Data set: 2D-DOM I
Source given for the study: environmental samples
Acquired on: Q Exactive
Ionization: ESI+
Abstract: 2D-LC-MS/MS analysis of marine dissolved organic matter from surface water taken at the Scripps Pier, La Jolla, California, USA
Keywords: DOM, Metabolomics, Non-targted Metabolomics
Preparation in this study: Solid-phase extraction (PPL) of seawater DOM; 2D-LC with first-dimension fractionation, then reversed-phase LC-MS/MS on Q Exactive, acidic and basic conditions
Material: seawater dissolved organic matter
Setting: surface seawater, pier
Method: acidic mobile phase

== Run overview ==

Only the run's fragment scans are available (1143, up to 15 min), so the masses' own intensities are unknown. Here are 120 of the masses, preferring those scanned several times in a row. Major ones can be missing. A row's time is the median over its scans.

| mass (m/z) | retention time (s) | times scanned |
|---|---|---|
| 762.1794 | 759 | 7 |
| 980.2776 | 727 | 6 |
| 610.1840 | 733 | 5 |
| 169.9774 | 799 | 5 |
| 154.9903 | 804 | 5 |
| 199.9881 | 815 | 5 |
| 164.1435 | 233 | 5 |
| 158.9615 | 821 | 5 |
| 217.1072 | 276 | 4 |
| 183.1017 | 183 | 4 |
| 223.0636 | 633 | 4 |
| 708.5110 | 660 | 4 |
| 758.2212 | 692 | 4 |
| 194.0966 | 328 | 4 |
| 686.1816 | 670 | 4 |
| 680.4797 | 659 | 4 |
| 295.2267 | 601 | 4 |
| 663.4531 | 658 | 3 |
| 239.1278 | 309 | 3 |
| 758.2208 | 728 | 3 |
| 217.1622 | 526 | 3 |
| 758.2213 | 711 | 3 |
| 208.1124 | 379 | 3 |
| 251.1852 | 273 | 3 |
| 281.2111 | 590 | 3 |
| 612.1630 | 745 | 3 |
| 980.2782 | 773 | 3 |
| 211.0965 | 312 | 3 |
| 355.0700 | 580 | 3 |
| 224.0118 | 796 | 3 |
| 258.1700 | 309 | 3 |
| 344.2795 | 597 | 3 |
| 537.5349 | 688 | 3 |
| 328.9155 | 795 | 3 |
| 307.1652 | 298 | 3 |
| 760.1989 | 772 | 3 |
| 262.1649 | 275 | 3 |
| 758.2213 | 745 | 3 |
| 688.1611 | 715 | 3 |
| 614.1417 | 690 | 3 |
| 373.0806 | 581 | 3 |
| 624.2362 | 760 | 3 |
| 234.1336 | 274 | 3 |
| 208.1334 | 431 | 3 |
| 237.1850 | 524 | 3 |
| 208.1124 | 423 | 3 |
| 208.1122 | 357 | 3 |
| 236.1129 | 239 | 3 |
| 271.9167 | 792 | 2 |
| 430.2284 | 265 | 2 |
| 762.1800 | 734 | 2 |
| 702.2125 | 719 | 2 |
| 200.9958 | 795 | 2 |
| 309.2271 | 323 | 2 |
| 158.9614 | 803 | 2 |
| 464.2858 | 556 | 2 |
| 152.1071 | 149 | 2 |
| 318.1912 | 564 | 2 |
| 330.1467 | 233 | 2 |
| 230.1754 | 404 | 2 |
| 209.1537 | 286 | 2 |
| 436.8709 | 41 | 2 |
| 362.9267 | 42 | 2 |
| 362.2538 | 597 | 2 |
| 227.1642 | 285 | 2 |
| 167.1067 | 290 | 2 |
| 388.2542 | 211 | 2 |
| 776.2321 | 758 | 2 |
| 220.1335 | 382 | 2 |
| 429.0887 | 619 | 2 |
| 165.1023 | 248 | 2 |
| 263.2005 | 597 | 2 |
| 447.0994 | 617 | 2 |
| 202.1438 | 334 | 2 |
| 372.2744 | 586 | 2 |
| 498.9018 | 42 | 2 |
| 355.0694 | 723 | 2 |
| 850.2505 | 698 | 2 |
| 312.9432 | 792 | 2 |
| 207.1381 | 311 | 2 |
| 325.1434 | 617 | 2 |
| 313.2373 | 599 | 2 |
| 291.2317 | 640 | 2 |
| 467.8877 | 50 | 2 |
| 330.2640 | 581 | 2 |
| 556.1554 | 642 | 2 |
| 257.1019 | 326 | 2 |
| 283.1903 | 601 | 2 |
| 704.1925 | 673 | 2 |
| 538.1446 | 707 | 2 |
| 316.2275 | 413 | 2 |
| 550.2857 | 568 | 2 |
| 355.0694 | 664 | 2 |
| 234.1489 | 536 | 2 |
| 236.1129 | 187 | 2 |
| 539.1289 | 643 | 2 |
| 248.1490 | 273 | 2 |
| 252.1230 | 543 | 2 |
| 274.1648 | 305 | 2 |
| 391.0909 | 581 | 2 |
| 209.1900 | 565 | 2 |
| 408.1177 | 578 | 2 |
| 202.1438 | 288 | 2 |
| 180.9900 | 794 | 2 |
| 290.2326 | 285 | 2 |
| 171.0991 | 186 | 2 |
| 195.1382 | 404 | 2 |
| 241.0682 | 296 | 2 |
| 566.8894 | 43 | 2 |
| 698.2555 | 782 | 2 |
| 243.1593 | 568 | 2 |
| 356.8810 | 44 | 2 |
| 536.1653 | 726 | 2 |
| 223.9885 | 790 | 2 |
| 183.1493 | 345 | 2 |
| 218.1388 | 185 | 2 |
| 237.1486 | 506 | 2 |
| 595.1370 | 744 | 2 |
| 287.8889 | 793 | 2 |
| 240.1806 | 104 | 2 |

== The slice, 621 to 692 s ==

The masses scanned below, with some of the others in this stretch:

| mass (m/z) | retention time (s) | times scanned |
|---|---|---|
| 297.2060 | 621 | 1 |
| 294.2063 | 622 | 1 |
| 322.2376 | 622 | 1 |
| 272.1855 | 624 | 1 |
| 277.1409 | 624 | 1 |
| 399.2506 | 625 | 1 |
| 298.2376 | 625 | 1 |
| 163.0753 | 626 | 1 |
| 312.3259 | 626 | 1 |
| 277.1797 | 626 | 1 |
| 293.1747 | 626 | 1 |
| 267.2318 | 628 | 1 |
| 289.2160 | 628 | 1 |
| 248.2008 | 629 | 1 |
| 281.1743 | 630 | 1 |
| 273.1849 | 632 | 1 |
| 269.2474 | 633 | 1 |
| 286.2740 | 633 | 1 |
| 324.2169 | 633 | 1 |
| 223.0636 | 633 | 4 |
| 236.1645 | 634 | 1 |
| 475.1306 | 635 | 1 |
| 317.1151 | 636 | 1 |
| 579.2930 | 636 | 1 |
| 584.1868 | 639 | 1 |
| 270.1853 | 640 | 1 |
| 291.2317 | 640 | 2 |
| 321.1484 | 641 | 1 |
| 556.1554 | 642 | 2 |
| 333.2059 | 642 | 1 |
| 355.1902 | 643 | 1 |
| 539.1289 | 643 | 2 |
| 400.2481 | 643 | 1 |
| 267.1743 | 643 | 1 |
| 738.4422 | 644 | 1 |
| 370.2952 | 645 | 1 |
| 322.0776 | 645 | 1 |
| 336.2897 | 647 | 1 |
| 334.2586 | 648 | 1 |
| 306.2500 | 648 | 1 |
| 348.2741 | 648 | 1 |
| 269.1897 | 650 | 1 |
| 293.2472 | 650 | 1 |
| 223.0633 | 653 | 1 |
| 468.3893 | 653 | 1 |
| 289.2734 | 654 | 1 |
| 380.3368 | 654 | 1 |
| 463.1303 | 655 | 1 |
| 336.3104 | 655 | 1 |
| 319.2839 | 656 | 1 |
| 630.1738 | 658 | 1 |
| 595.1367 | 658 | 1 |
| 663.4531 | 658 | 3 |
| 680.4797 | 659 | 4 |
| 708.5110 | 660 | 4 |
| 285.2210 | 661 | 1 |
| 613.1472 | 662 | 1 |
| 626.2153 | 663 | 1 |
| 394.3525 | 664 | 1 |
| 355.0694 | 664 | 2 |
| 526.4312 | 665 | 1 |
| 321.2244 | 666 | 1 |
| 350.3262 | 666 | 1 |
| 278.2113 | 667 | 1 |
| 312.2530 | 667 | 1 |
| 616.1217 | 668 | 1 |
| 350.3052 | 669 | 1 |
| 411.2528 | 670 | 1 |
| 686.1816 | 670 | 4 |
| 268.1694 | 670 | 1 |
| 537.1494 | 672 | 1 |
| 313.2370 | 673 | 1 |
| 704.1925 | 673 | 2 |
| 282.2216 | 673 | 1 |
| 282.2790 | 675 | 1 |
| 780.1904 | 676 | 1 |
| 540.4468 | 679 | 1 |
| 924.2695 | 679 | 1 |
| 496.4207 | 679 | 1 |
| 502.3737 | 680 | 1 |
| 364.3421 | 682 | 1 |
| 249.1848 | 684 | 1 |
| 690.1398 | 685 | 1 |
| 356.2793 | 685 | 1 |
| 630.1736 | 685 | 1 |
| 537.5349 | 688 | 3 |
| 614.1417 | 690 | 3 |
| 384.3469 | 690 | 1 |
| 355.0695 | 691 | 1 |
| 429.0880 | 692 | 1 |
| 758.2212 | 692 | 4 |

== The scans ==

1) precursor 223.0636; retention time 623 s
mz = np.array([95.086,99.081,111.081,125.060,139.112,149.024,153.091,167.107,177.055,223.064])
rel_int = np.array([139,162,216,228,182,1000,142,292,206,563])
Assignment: By mass alone: 111.081 C7H11O+, 99.081 C6H11O+, 95.086 C7H11+.

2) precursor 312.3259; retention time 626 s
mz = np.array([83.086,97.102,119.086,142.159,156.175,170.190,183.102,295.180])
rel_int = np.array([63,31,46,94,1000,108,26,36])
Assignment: The ion is C20H42NO+. Estimated probability 0.99.
Assigned peaks:
- 83.086: C6H11+
- 142.159: C9H20N+ loss of C11H22O
- 156.175: C10H22N+ loss of C10H20O
- 170.190: C11H24N+ loss of C9H18O

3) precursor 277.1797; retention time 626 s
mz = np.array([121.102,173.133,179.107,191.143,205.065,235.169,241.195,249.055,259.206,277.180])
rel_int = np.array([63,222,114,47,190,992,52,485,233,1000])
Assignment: The ion is C17H25O3+. Estimated probability 1.00.
Assigned peaks:
- 121.102: C9H13+ loss of C8H12O3
- 173.133: C13H17+ loss of C4H8O3
- 179.107: C11H15O2+ loss of C6H10O
- 191.143: C13H19O+ loss of C4H6O2
- 235.169: C15H23O2+ loss of C2H2O
- 277.180: C17H25O3+ (precursor)

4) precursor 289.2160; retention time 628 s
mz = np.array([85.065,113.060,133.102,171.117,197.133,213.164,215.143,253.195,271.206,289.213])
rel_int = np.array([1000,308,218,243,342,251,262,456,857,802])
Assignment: C19H29O2+ fits the precursor's mass; [M+H]+ of C19H28O2. Structure not assigned.
Assigned peaks:
- 85.065: C5H9O+
- 113.060: C6H9O2+ loss of C13H20
- 133.102: C10H13+ loss of C9H16O2
- 171.117: C13H15+ loss of C6H14O2
- 213.164: C16H21+ loss of C3H8O2
- 215.143: C15H19O+ loss of C4H10O
- 253.195: C19H25+ loss of 2 H2O
- 271.206: C19H27O+ loss of H2O

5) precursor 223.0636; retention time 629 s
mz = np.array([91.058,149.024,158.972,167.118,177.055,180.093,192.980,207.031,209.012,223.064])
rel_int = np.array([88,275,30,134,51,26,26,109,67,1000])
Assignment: No confident match or formula.

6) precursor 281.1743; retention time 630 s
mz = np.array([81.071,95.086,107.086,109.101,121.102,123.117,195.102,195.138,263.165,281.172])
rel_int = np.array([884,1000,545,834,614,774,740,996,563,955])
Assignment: The ion is C16H25O4+. Estimated probability 0.97.
Assigned peaks:
- 81.071: C6H9+
- 95.086: C7H11+ loss of C9H14O4
- 107.086: C8H11+ loss of C8H14O4
- 109.101: C8H13+ loss of C8H12O4
- 121.102: C9H13+ loss of C7H12O4
- 123.117: C9H15+ loss of C7H10O4
- 195.102: C11H15O3+ loss of C5H10O
- 195.138: C12H19O2+ loss of C4H6O2
- 263.165: C16H23O3+ loss of H2O

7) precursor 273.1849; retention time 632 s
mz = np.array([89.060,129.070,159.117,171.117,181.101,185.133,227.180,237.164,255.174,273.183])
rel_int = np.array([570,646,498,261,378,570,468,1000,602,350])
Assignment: The ion is C18H25O2+. Estimated probability 1.00.
Assigned peaks:
- 129.070: C10H9+ loss of C8H16O2
- 159.117: C12H15+ loss of C6H10O2
- 171.117: C13H15+ loss of C5H10O2
- 185.133: C14H17+ loss of C4H8O2
- 227.180: C17H23+ loss of CH2O2
- 237.164: C18H21+ loss of 2 H2O
- 255.174: C18H23O+ loss of H2O
- 273.183: C18H25O2+ (precursor)

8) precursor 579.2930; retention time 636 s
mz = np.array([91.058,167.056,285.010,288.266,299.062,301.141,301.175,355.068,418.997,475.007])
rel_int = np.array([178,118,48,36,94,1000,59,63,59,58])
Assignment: The ion is C32H44NaO8+. Estimated probability 0.90.
Assigned peaks:
- 167.056: C5H11O6+
- 301.141: C16H22NaO4+

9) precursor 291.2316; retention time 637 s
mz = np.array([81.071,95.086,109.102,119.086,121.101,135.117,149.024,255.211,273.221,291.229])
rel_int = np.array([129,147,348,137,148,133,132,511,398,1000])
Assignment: C19H30O2, [M+H]+: Androsterone or an isomer (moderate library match). C1(O)CCC2(C)C(CCC3C4CCC(=O)C4(C)CCC32)C1 Ambiguous: Dihydrotestosterone (CC12CCC3C(CCC4CC(=O)CCC43C)C1CCC2O) fits too.
Assigned peaks:
- 81.071: C6H9+
- 95.086: C7H11+ loss of C12H20O2
- 109.102: C8H13+ loss of C11H18O2
- 119.086: C9H11+ loss of C10H20O2
- 121.101: C9H13+ loss of C10H18O2
- 135.117: C10H15+ loss of C9H16O2
- 255.211: C19H27+ loss of 2 H2O
- 273.221: C19H29O+ loss of H2O

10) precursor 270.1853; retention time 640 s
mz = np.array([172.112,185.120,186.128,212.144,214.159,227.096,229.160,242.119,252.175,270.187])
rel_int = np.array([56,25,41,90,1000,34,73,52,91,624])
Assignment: C18H24NO+; most likely C18H23NO as [M+H]+. No structure assigned. Estimated probability 0.86.
Assigned peaks:
- 172.112: C12H14N+ loss of C6H10O
- 186.128: C13H16N+ loss of C5H8O
- 212.144: C15H18N+ loss of C3H6O
- 214.159: C15H20N+ loss of C3H4O
- 229.160: C16H21O+ loss of C2H3N
- 252.175: C18H22N+ loss of H2O
- 270.187: C18H24NO+ (precursor)

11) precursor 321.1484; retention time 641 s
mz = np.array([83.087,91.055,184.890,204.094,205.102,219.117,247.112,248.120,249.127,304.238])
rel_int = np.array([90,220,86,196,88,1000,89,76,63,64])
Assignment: Ion formula probably C21H21O3+. Estimated probability 0.64.
Assigned peaks:
- 83.087: C6H11+
- 91.055: C7H7+
- 204.094: C16H12+•
- 205.102: C16H13+ loss of C5H8O3
- 219.117: C17H15+ loss of C4H6O3
- 247.112: C18H15O+ loss of C3H6O2
- 249.127: C18H17O+ loss of C3H4O2

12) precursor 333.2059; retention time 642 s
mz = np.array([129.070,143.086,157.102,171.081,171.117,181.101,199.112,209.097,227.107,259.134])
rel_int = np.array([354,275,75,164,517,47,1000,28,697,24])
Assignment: C20H29O4+; most likely C20H28O4 as [M+H]+. No structure assigned. Estimated probability 0.94.
Assigned peaks:
- 129.070: C10H9+
- 143.086: C11H11+ loss of C9H18O4
- 157.102: C12H13+ loss of C8H16O4
- 171.081: C12H11O+ loss of C8H18O3
- 171.117: C13H15+ loss of C7H14O4
- 181.101: C14H13+
- 199.112: C14H15O+ loss of C6H14O3

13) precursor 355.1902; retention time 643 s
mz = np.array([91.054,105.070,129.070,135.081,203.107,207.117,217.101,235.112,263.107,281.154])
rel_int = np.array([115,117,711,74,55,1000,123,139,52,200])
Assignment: C22H27O4+; most likely C22H26O4 as [M+H]+. No structure assigned. Estimated probability 1.00.
Chance of each structure for C22H26O4 [M+H]+:
- CCOC(=O)C(CCC(C(=O)OCC)c1ccccc1)c1ccccc1 (in silico), p=0.10
- something else, p=0.90
Assigned peaks:
- 91.054: C7H7+
- 105.070: C8H9+
- 129.070: C10H9+
- 135.081: C9H11O+
- 203.107: C13H15O2+ loss of C9H12O2
- 207.117: C16H15+ loss of C6H12O4
- 235.112: C17H15O+ loss of C5H12O3
- 281.154: C19H21O2+ loss of C3H6O2

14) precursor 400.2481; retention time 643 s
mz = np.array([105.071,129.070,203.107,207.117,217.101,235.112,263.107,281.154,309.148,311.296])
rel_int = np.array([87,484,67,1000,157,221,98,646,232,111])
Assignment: C24H34NO4+; most likely C24H30O4 as [M+NH4]+. No structure assigned. Estimated probability 0.99.
Assigned peaks:
- 105.071: C8H9+
- 129.070: C10H9+
- 203.107: C13H15O2+ loss of C11H19NO2
- 207.117: C16H15+ loss of C8H19NO4
- 217.101: C17H13+
- 281.154: C19H21O2+ loss of C5H13NO2

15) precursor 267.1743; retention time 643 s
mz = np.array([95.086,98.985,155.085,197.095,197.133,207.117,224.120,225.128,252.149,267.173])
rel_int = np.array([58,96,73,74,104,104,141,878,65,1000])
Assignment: Mass differences fit C3H6 to 225.128. Ranked ion formulas (unconfirmed): C19H23O+, score 0.84. Assuming C19H23O+: assigned ions: 225.128 C16H17O+, 207.117 C16H15+, 197.133 C15H17+, 95.086 C7H11+.

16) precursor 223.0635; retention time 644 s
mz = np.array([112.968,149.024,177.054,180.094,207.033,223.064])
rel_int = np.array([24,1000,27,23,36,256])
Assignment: Reads as calcium adduct ion (CaC10H15O3+). Estimated probability 0.57.

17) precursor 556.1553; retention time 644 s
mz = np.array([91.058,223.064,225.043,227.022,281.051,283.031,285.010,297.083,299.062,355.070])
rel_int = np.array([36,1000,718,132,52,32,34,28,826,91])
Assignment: Reads as siloxane background ion. Estimated probability 0.95.

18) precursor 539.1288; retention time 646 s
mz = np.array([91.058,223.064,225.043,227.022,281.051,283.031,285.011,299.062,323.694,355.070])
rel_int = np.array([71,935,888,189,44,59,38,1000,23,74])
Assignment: Reads as siloxane background ion. Estimated probability 0.95.

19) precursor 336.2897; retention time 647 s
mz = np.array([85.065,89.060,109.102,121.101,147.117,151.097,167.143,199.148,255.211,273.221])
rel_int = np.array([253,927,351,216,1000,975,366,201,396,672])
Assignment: The ion is C21H38NO2+. Estimated probability 1.00.
Assigned peaks:
- 85.065: C5H9O+
- 109.102: C8H13+
- 121.101: C9H13+
- 147.117: C11H15+ loss of C10H23NO2
- 167.143: C11H19O+ loss of C10H19NO
- 255.211: C19H27+
- 273.221: C19H29O+

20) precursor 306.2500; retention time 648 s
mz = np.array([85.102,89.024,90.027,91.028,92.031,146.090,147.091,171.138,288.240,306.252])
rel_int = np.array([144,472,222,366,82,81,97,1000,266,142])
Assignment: Mass differences fit H2O to 288.240. By mass alone: 89.024 C3H5O3+, 85.102 C6H13+.

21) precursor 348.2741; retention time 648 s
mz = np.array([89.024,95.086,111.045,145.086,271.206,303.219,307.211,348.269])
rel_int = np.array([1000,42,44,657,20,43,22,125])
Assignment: The ion is C18H38NO5+. Estimated probability 0.92.
Assigned peaks:
- 89.024: C3H5O3+
- 95.086: C7H11+
- 111.045: C6H7O2+
- 145.086: C7H13O3+

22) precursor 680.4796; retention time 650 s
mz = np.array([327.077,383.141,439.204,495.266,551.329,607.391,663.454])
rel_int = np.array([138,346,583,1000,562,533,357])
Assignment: Likely Tris(2,4-di-tert-butylphenyl)phosphate, CC(C)(C)c1ccc(OP(=O)(Oc2ccc(C(C)(C)C)cc2C(C)(C)C)Oc2ccc(C(C)(C)C)cc2C(C)(C)C)c(C(C)(C)C)c1 (C42H63O4P, [M+NH4]+). Estimated probability 0.84. Likely class: Organic phosphoric acids and derivatives.
Chance of each structure for C42H63O4P [M+NH4]+:
- Tris(2,4-di-tert-butylphenyl)phosphate, CC(C)(C)c1ccc(OP(=O)(Oc2ccc(C(C)(C)C)cc2C(C)(C)C)Oc2ccc(C(C)(C)C)cc2C(C)(C)C)c(C(C)(C)C)c1, p=0.84
- something else, p=0.16
Assigned peaks:
- 383.141: C22H24O4P+
- 439.204: C26H32O4P+
- 495.266: C30H40O4P+ loss of C12H27N
- 551.329: C34H48O4P+ loss of C8H19N
- 607.391: C38H56O4P+ loss of C4H11N
- 663.454: C42H64O4P+ loss of NH3

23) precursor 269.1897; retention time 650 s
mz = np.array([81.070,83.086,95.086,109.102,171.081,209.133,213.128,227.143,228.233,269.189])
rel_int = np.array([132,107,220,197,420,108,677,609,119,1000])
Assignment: The ion is C19H25O+. Estimated probability 0.99.
Chance of each structure for C19H24O [M+H]+:
- CC1CCCC2(C)C1=CC(=O)c1cc(C(C)C)ccc12, p=0.10
- something else, p=0.90
Assigned peaks:
- 81.070: C6H9+ loss of C13H16O
- 83.086: C6H11+ loss of C13H14O
- 95.086: C7H11+ loss of C12H14O
- 109.102: C8H13+ loss of C11H12O
- 171.081: C12H11O+ loss of C7H14
- 209.133: C16H17+ loss of C3H8O
- 213.128: C15H17O+ loss of C4H8
- 227.143: C16H19O+ loss of C3H6
- 269.189: C19H25O+ (precursor)

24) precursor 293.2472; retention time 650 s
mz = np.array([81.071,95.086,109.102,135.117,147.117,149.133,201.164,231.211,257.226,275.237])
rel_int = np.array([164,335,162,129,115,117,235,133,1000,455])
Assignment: C19H33O2+; most likely C19H32O2 as [M+H]+. No structure assigned. Estimated probability 0.86.
Assigned peaks:
- 81.071: C6H9+
- 95.086: C7H11+ loss of C12H22O2
- 109.102: C8H13+ loss of C11H20O2
- 135.117: C10H15+ loss of C9H18O2
- 147.117: C11H15+ loss of C8H18O2
- 149.133: C11H17+ loss of C8H16O2
- 231.211: C17H27+ loss of C2H6O2
- 257.226: C19H29+ loss of 2 H2O
- 275.237: C19H31O+ loss of H2O

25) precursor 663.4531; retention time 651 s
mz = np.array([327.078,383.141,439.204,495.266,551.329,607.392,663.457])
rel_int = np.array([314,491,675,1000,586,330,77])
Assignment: Comes out with scan 22, and together they fit one molecule, C42H63O4P, as [M+NH4]+ there and [M+H]+ here. [M+H]+ of C42H63O4P; best candidate, uncertain: Tris(2,4-di-tert-butylphenyl)phosphate, CC(C)(C)c1ccc(OP(=O)(Oc2ccc(C(C)(C)C)cc2C(C)(C)C)Oc2ccc(C(C)(C)C)cc2C(C)(C)C)c(C(C)(C)C)c1. Estimated probability 0.68.
Chance of each structure for C42H63O4P [M+H]+:
- Tris(2,4-di-tert-butylphenyl)phosphate, CC(C)(C)c1ccc(OP(=O)(Oc2ccc(C(C)(C)C)cc2C(C)(C)C)Oc2ccc(C(C)(C)C)cc2C(C)(C)C)c(C(C)(C)C)c1, p=0.68
- tris(3,5-ditert-butylphenyl) phosphate, CC(C)(C)c1cc(OP(=O)(Oc2cc(C(C)(C)C)cc(C(C)(C)C)c2)Oc2cc(C(C)(C)C)cc(C(C)(C)C)c2)cc(C(C)(C)C)c1, p=0.04
- something else, p=0.28
Assigned peaks:
- 327.078: C18H16O4P+
- 383.141: C22H24O4P+
- 439.204: C26H32O4P+
- 495.266: C30H40O4P+ loss of C12H24
- 551.329: C34H48O4P+ loss of C8H16
- 607.392: C38H56O4P+ loss of C4H8
- 663.457: C42H64O4P+ (precursor)

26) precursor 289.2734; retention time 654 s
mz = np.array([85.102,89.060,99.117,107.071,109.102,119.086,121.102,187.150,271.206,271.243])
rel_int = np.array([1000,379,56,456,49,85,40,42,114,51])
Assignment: C17H37O3+; most likely C17H36O3 as [M+H]+. No structure assigned. Estimated probability 0.96.
Assigned peaks:
- 85.102: C6H13+
- 99.117: C7H15+ loss of C10H22O3
- 107.071: C4H11O3+ loss of C13H26
- 109.102: C8H13+

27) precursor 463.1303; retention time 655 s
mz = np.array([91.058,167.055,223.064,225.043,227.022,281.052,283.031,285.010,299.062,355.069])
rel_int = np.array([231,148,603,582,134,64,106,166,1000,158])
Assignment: Reads as siloxane background ion. Estimated probability 0.92.

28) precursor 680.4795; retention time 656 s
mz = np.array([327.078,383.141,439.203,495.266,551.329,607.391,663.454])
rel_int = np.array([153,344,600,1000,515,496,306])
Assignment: Likely Tris(2,4-di-tert-butylphenyl)phosphate, CC(C)(C)c1ccc(OP(=O)(Oc2ccc(C(C)(C)C)cc2C(C)(C)C)Oc2ccc(C(C)(C)C)cc2C(C)(C)C)c(C(C)(C)C)c1 (C42H63O4P, [M+NH4]+). Estimated probability 0.84.
Chance of each structure for C42H63O4P [M+NH4]+:
- Tris(2,4-di-tert-butylphenyl)phosphate, CC(C)(C)c1ccc(OP(=O)(Oc2ccc(C(C)(C)C)cc2C(C)(C)C)Oc2ccc(C(C)(C)C)cc2C(C)(C)C)c(C(C)(C)C)c1, p=0.84
- something else, p=0.16
Assigned peaks:
- 327.078: C18H16O4P+
- 383.141: C22H24O4P+
- 439.203: C26H32O4P+
- 495.266: C30H40O4P+ loss of C12H27N
- 551.329: C34H48O4P+ loss of C8H19N
- 607.391: C38H56O4P+ loss of C4H11N
- 663.454: C42H64O4P+ loss of NH3

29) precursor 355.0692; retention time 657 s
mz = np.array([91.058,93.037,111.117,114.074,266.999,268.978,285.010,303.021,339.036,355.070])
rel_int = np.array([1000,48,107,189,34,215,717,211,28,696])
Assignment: Reads as siloxane background ion. Estimated probability 0.95.

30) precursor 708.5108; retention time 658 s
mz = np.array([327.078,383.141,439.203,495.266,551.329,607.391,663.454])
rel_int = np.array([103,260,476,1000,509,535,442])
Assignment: Mass differences fit C2H7N to 663.454. Ranked ion formulas (unconfirmed): C46H66N3O3+, score 0.11.

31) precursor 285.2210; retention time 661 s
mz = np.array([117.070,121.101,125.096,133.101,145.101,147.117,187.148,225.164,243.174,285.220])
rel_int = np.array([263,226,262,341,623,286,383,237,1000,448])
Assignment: The ion is C20H29O+. Estimated probability 0.99. Likely class: Prenol lipids.
Assigned peaks:
- 117.070: C9H9+ loss of C11H20O
- 121.101: C9H13+ loss of C11H16O
- 125.096: C8H13O+ loss of C12H16
- 133.101: C10H13+ loss of C10H16O
- 145.101: C11H13+ loss of C9H16O
- 147.117: C11H15+ loss of C9H14O
- 187.148: C14H19+ loss of C6H10O
- 225.164: C17H21+ loss of C3H8O
- 243.174: C17H23O+ loss of C3H6
- 285.220: C20H29O+ (precursor)

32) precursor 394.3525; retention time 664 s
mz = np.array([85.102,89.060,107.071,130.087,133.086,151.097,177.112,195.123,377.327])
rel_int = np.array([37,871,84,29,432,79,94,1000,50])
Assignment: C21H48NO5+; most likely C21H44O5 as [M+NH4]+. No structure assigned. Estimated probability 0.98.
Chance of each structure for C21H44O5 [M+NH4]+:
- 2-[2-[2-(2-tridecoxyethoxy)ethoxy]ethoxy]ethanol, CCCCCCCCCCCCCOCCOCCOCCOCCO, p=0.13
- 2-[2-[2-(2-tridecan-7-yloxyethoxy)ethoxy]ethoxy]ethanol, CCCCCCC(CCCCCC)OCCOCCOCCOCCO, p=0.06
- CCCCCCCCCCCC(C)OCCOCCOCCOCCO (in silico), p=0.04
- something else, p=0.77
Assigned peaks:
- 107.071: C4H11O3+
- 151.097: C6H15O4+
- 195.123: C8H19O5+ loss of C13H29N
- 377.327: C21H45O5+ loss of NH3

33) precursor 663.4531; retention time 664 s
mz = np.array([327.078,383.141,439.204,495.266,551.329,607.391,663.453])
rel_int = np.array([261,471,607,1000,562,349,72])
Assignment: This mass peaks at the same time as that of scan 22, and together they fit one molecule, C42H63O4P, as [M+NH4]+ there and [M+H]+ here. Putatively Tris(2,4-di-tert-butylphenyl)phosphate (C42H63O4P, [M+H]+): CC(C)(C)c1ccc(OP(=O)(Oc2ccc(C(C)(C)C)cc2C(C)(C)C)Oc2ccc(C(C)(C)C)cc2C(C)(C)C)c(C(C)(C)C)c1 Isomers are not excluded.
Assigned peaks:
- 383.141: C22H24O4P+
- 439.204: C26H32O4P+
- 495.266: C30H40O4P+ loss of C12H24
- 551.329: C34H48O4P+ loss of C8H16
- 607.391: C38H56O4P+ loss of C4H8
- 663.453: C42H64O4P+ (precursor)

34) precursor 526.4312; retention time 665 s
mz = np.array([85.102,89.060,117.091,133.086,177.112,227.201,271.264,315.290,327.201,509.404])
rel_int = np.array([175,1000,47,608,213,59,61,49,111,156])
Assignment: C27H60NO8+; most likely C27H56O8 as [M+NH4]+. No structure assigned. Estimated probability 0.95.
Chance of each structure for C27H56O8 [M+NH4]+:
- CCCCCCCCCCCCCOCCOCCOCCOCCOCCOCCOCCO, p=0.19
- CCCCCCCCCCCC(C)OCCOCCOCCOCCOCCOCCOCCO (in silico), p=0.10
- something else, p=0.71
Assigned peaks:
- 85.102: C6H13+
- 117.091: C6H13O2+
- 227.201: C14H27O2+
- 271.264: C17H35O2+

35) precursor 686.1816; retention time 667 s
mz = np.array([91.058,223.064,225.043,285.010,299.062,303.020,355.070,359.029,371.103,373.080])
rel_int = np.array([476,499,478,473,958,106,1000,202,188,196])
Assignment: Reads as siloxane background ion. Estimated probability 0.95.

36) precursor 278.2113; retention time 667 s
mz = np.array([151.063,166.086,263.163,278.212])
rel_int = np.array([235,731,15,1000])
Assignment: 2-Ethylhexyl 4-(dimethylamino)benzoate, CCCCC(CC)COC(=O)c1ccc(N(C)C)cc1; C17H27NO2, [M+H]+. No standard was run. Estimated probability 0.93.
Chance of each structure for C17H27NO2 [M+H]+:
- 2-Ethylhexyl 4-(dimethylamino)benzoate, CCCCC(CC)COC(=O)c1ccc(N(C)C)cc1, p=0.93
- something else, p=0.07
Assigned peaks:
- 151.063: C8H9NO2+•
- 166.086: C9H12NO2+ (piece *OC(=O)c1ccc(N(C)C)cc1)
- 278.212: C17H28NO2+ (precursor)

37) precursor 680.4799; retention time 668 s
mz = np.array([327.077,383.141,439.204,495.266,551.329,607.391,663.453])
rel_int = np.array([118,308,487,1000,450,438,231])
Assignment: Likely Tris(2,4-di-tert-butylphenyl)phosphate, CC(C)(C)c1ccc(OP(=O)(Oc2ccc(C(C)(C)C)cc2C(C)(C)C)Oc2ccc(C(C)(C)C)cc2C(C)(C)C)c(C(C)(C)C)c1 (C42H63O4P, [M+NH4]+). Estimated probability 0.84.
Chance of each structure for C42H63O4P [M+NH4]+:
- Tris(2,4-di-tert-butylphenyl)phosphate, CC(C)(C)c1ccc(OP(=O)(Oc2ccc(C(C)(C)C)cc2C(C)(C)C)Oc2ccc(C(C)(C)C)cc2C(C)(C)C)c(C(C)(C)C)c1, p=0.84
- something else, p=0.16
Assigned peaks:
- 383.141: C22H24O4P+
- 439.204: C26H32O4P+
- 495.266: C30H40O4P+ loss of C12H27N
- 551.329: C34H48O4P+ loss of C8H19N
- 607.391: C38H56O4P+ loss of C4H11N
- 663.453: C42H64O4P+ loss of NH3

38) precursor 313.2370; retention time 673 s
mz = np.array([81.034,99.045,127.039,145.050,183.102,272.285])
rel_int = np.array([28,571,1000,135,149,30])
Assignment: C18H33O4+; most likely C18H32O4 as [M+H]+. No structure assigned. Estimated probability 0.94.
Assigned peaks:
- 99.045: C5H7O2+
- 127.039: C6H7O3+ loss of C12H26O
- 145.050: C6H9O4+ loss of C12H24
- 183.102: C10H15O3+ loss of C8H18O

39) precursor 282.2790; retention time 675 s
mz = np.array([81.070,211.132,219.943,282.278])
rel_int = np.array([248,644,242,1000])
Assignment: Ion formula probably C18H36NO+.

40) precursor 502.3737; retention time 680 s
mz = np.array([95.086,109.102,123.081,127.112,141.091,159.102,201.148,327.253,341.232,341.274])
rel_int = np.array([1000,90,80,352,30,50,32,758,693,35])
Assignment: Ion formula probably C27H52NO7+.
Assigned peaks:
- 95.086: C7H11+
- 109.102: C8H13+
- 123.081: C8H11O+
- 127.112: C8H15O+
- 159.102: C8H15O3+
- 327.253: C19H35O4+ loss of C8H17NO3
- 341.232: C19H33O5+ loss of C8H19NO2

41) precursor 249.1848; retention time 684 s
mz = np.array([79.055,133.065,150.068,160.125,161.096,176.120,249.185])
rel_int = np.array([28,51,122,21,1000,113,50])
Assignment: The ion is C16H25O2+. Estimated probability 0.98. Likely class: Organooxygen compounds. May be an in-source fragment.
Assigned peaks:
- 133.065: C9H9O+ loss of C7H16O
- 150.068: C9H10O2+•
- 161.096: C11H13O+ loss of C5H12O
- 176.120: C12H16O+•
- 249.185: C16H25O2+ (precursor)

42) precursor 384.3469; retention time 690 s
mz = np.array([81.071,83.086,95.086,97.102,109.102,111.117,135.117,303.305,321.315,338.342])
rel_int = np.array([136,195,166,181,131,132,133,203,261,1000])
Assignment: C23H46NO3+; most likely C23H45NO3 as [M+H]+. No structure assigned. Estimated probability 0.92.
Chance of each structure for C23H45NO3 [M+H]+:
- 23-amino-23-oxotricosanoic acid, NC(=O)CCCCCCCCCCCCCCCCCCCCCC(=O)O, p=0.31
- something else, p=0.69
Assigned peaks:
- 81.071: C6H9+
- 83.086: C6H11+
- 95.086: C7H11+
- 97.102: C7H13+
- 109.102: C8H13+
- 111.117: C8H15+
- 135.117: C10H15+
- 303.305: C22H39+
- 321.315: C22H41O+ loss of CH5NO2
- 338.342: C22H44NO+ loss of CH2O2

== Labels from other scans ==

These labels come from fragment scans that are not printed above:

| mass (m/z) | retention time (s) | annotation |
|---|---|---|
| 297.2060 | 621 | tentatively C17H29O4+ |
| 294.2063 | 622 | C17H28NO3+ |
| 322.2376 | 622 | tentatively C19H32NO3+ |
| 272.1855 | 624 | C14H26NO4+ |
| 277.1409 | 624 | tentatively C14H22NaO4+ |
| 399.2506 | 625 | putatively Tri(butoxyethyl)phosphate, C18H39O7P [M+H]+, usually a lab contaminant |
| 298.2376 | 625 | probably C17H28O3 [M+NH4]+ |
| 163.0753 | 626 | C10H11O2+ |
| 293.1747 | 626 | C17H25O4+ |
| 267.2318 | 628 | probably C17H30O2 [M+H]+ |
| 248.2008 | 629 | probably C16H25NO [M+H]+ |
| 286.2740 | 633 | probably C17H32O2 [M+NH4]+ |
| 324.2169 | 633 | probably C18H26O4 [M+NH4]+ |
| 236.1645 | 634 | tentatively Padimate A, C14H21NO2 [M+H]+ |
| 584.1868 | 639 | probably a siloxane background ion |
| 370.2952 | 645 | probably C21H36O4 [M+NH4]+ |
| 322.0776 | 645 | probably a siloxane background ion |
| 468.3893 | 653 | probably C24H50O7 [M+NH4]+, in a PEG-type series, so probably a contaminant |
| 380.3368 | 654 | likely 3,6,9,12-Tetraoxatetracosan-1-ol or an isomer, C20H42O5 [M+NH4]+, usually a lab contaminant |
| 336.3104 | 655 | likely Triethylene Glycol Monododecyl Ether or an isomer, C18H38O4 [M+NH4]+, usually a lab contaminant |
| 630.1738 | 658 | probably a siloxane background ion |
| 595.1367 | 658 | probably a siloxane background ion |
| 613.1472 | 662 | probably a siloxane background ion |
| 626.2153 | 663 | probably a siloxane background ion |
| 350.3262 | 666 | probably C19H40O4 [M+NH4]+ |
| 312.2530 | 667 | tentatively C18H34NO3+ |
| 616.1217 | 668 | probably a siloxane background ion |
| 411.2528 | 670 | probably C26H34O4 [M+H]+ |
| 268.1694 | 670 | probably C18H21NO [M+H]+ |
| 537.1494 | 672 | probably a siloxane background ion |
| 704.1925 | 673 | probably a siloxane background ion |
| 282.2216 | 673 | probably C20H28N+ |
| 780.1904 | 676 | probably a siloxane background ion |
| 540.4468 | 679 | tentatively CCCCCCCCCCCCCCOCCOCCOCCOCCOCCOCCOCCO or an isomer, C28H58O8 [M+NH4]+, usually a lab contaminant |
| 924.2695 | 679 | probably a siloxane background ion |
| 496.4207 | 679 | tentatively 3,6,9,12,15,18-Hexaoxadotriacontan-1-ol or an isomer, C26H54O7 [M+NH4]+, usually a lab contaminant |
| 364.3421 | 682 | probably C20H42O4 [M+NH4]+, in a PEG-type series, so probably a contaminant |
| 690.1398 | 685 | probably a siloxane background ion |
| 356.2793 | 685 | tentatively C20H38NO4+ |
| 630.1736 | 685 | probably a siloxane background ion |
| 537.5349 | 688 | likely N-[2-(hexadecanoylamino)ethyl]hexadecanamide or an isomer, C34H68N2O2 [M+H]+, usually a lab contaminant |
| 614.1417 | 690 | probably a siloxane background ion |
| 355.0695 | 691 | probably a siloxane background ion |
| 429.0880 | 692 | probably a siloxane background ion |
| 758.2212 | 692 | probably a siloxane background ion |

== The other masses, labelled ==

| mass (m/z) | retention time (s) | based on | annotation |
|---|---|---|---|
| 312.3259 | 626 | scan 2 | C20H42NO+ |
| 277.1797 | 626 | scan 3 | C17H25O3+ |
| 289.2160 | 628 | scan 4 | probably C19H28O2 [M+H]+ |
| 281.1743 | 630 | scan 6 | C16H25O4+ |
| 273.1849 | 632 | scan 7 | C18H25O2+ |
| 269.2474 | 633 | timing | probably [M+H]+ of the molecule that gives 286.2740 (C17H32O2) |
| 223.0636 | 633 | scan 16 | probably a calcium adduct ion |
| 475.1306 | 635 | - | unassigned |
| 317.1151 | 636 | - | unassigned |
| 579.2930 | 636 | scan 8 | C32H44NaO8+ |
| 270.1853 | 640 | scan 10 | probably C18H23NO [M+H]+ |
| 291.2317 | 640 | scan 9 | tentatively Androsterone or an isomer, C19H30O2 [M+H]+ |
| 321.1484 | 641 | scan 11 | tentatively C21H21O3+ |
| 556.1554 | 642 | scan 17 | probably a siloxane background ion |
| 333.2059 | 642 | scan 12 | probably C20H28O4 [M+H]+ |
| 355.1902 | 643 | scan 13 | probably C22H26O4 [M+H]+ |
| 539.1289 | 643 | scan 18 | probably a siloxane background ion |
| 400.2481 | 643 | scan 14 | probably C24H30O4 [M+NH4]+ |
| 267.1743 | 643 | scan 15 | unassigned |
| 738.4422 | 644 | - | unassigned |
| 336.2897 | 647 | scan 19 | C21H38NO2+ |
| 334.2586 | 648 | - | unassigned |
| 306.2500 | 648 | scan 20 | unassigned |
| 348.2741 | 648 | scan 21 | C18H38NO5+ |
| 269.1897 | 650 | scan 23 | C19H25O+ |
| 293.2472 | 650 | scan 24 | probably C19H32O2 [M+H]+ |
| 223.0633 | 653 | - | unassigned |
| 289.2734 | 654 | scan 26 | probably C17H36O3 [M+H]+ |
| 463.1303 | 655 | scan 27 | probably a siloxane background ion |
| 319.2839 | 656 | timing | probably [M+H]+ of the molecule that gives 336.3104 (likely Triethylene Glycol Monododecyl Ether or an isomer), usually a lab contaminant |
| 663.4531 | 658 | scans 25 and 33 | putatively Tris(2,4-di-tert-butylphenyl)phosphate, C42H63O4P [M+H]+, usually a lab contaminant |
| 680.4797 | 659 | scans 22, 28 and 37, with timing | probably [M+NH4]+ of the molecule that gives 663.4531 (putatively Tris(2,4-di-tert-butylphenyl)phosphate), usually a lab contaminant |
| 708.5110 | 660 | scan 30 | unassigned |
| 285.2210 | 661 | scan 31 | C20H29O+ |
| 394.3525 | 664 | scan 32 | probably C21H44O5 [M+NH4]+ |
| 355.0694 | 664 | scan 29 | probably a siloxane background ion |
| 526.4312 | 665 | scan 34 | probably C27H56O8 [M+NH4]+ |
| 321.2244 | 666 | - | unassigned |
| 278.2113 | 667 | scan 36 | 2-Ethylhexyl 4-(dimethylamino)benzoate, C17H27NO2 [M+H]+ |
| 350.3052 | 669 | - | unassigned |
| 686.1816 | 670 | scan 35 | probably a siloxane background ion |
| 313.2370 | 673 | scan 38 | probably C18H32O4 [M+H]+ |
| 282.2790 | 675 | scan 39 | tentatively C18H36NO+ |
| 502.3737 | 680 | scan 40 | tentatively C27H52NO7+ |
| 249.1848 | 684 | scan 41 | C16H25O2+ |
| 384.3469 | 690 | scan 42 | probably C23H45NO3 [M+H]+ |

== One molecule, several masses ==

- At 633 s, 2 masses probably come from one molecule, C17H32O2: 286.2740 [M+NH4]+ and 269.2474 [M+H]+.
- At 655 s, 2 masses probably come from one molecule, likely Triethylene Glycol Monododecyl Ether or an isomer (C18H38O4), usually a lab contaminant: 336.3104 [M+NH4]+ and 319.2839 [M+H]+.
- At 658 s, 2 masses probably come from one molecule, putatively Tris(2,4-di-tert-butylphenyl)phosphate (C42H63O4P), usually a lab contaminant: 663.4531 [M+H]+ and 680.4797 [M+NH4]+.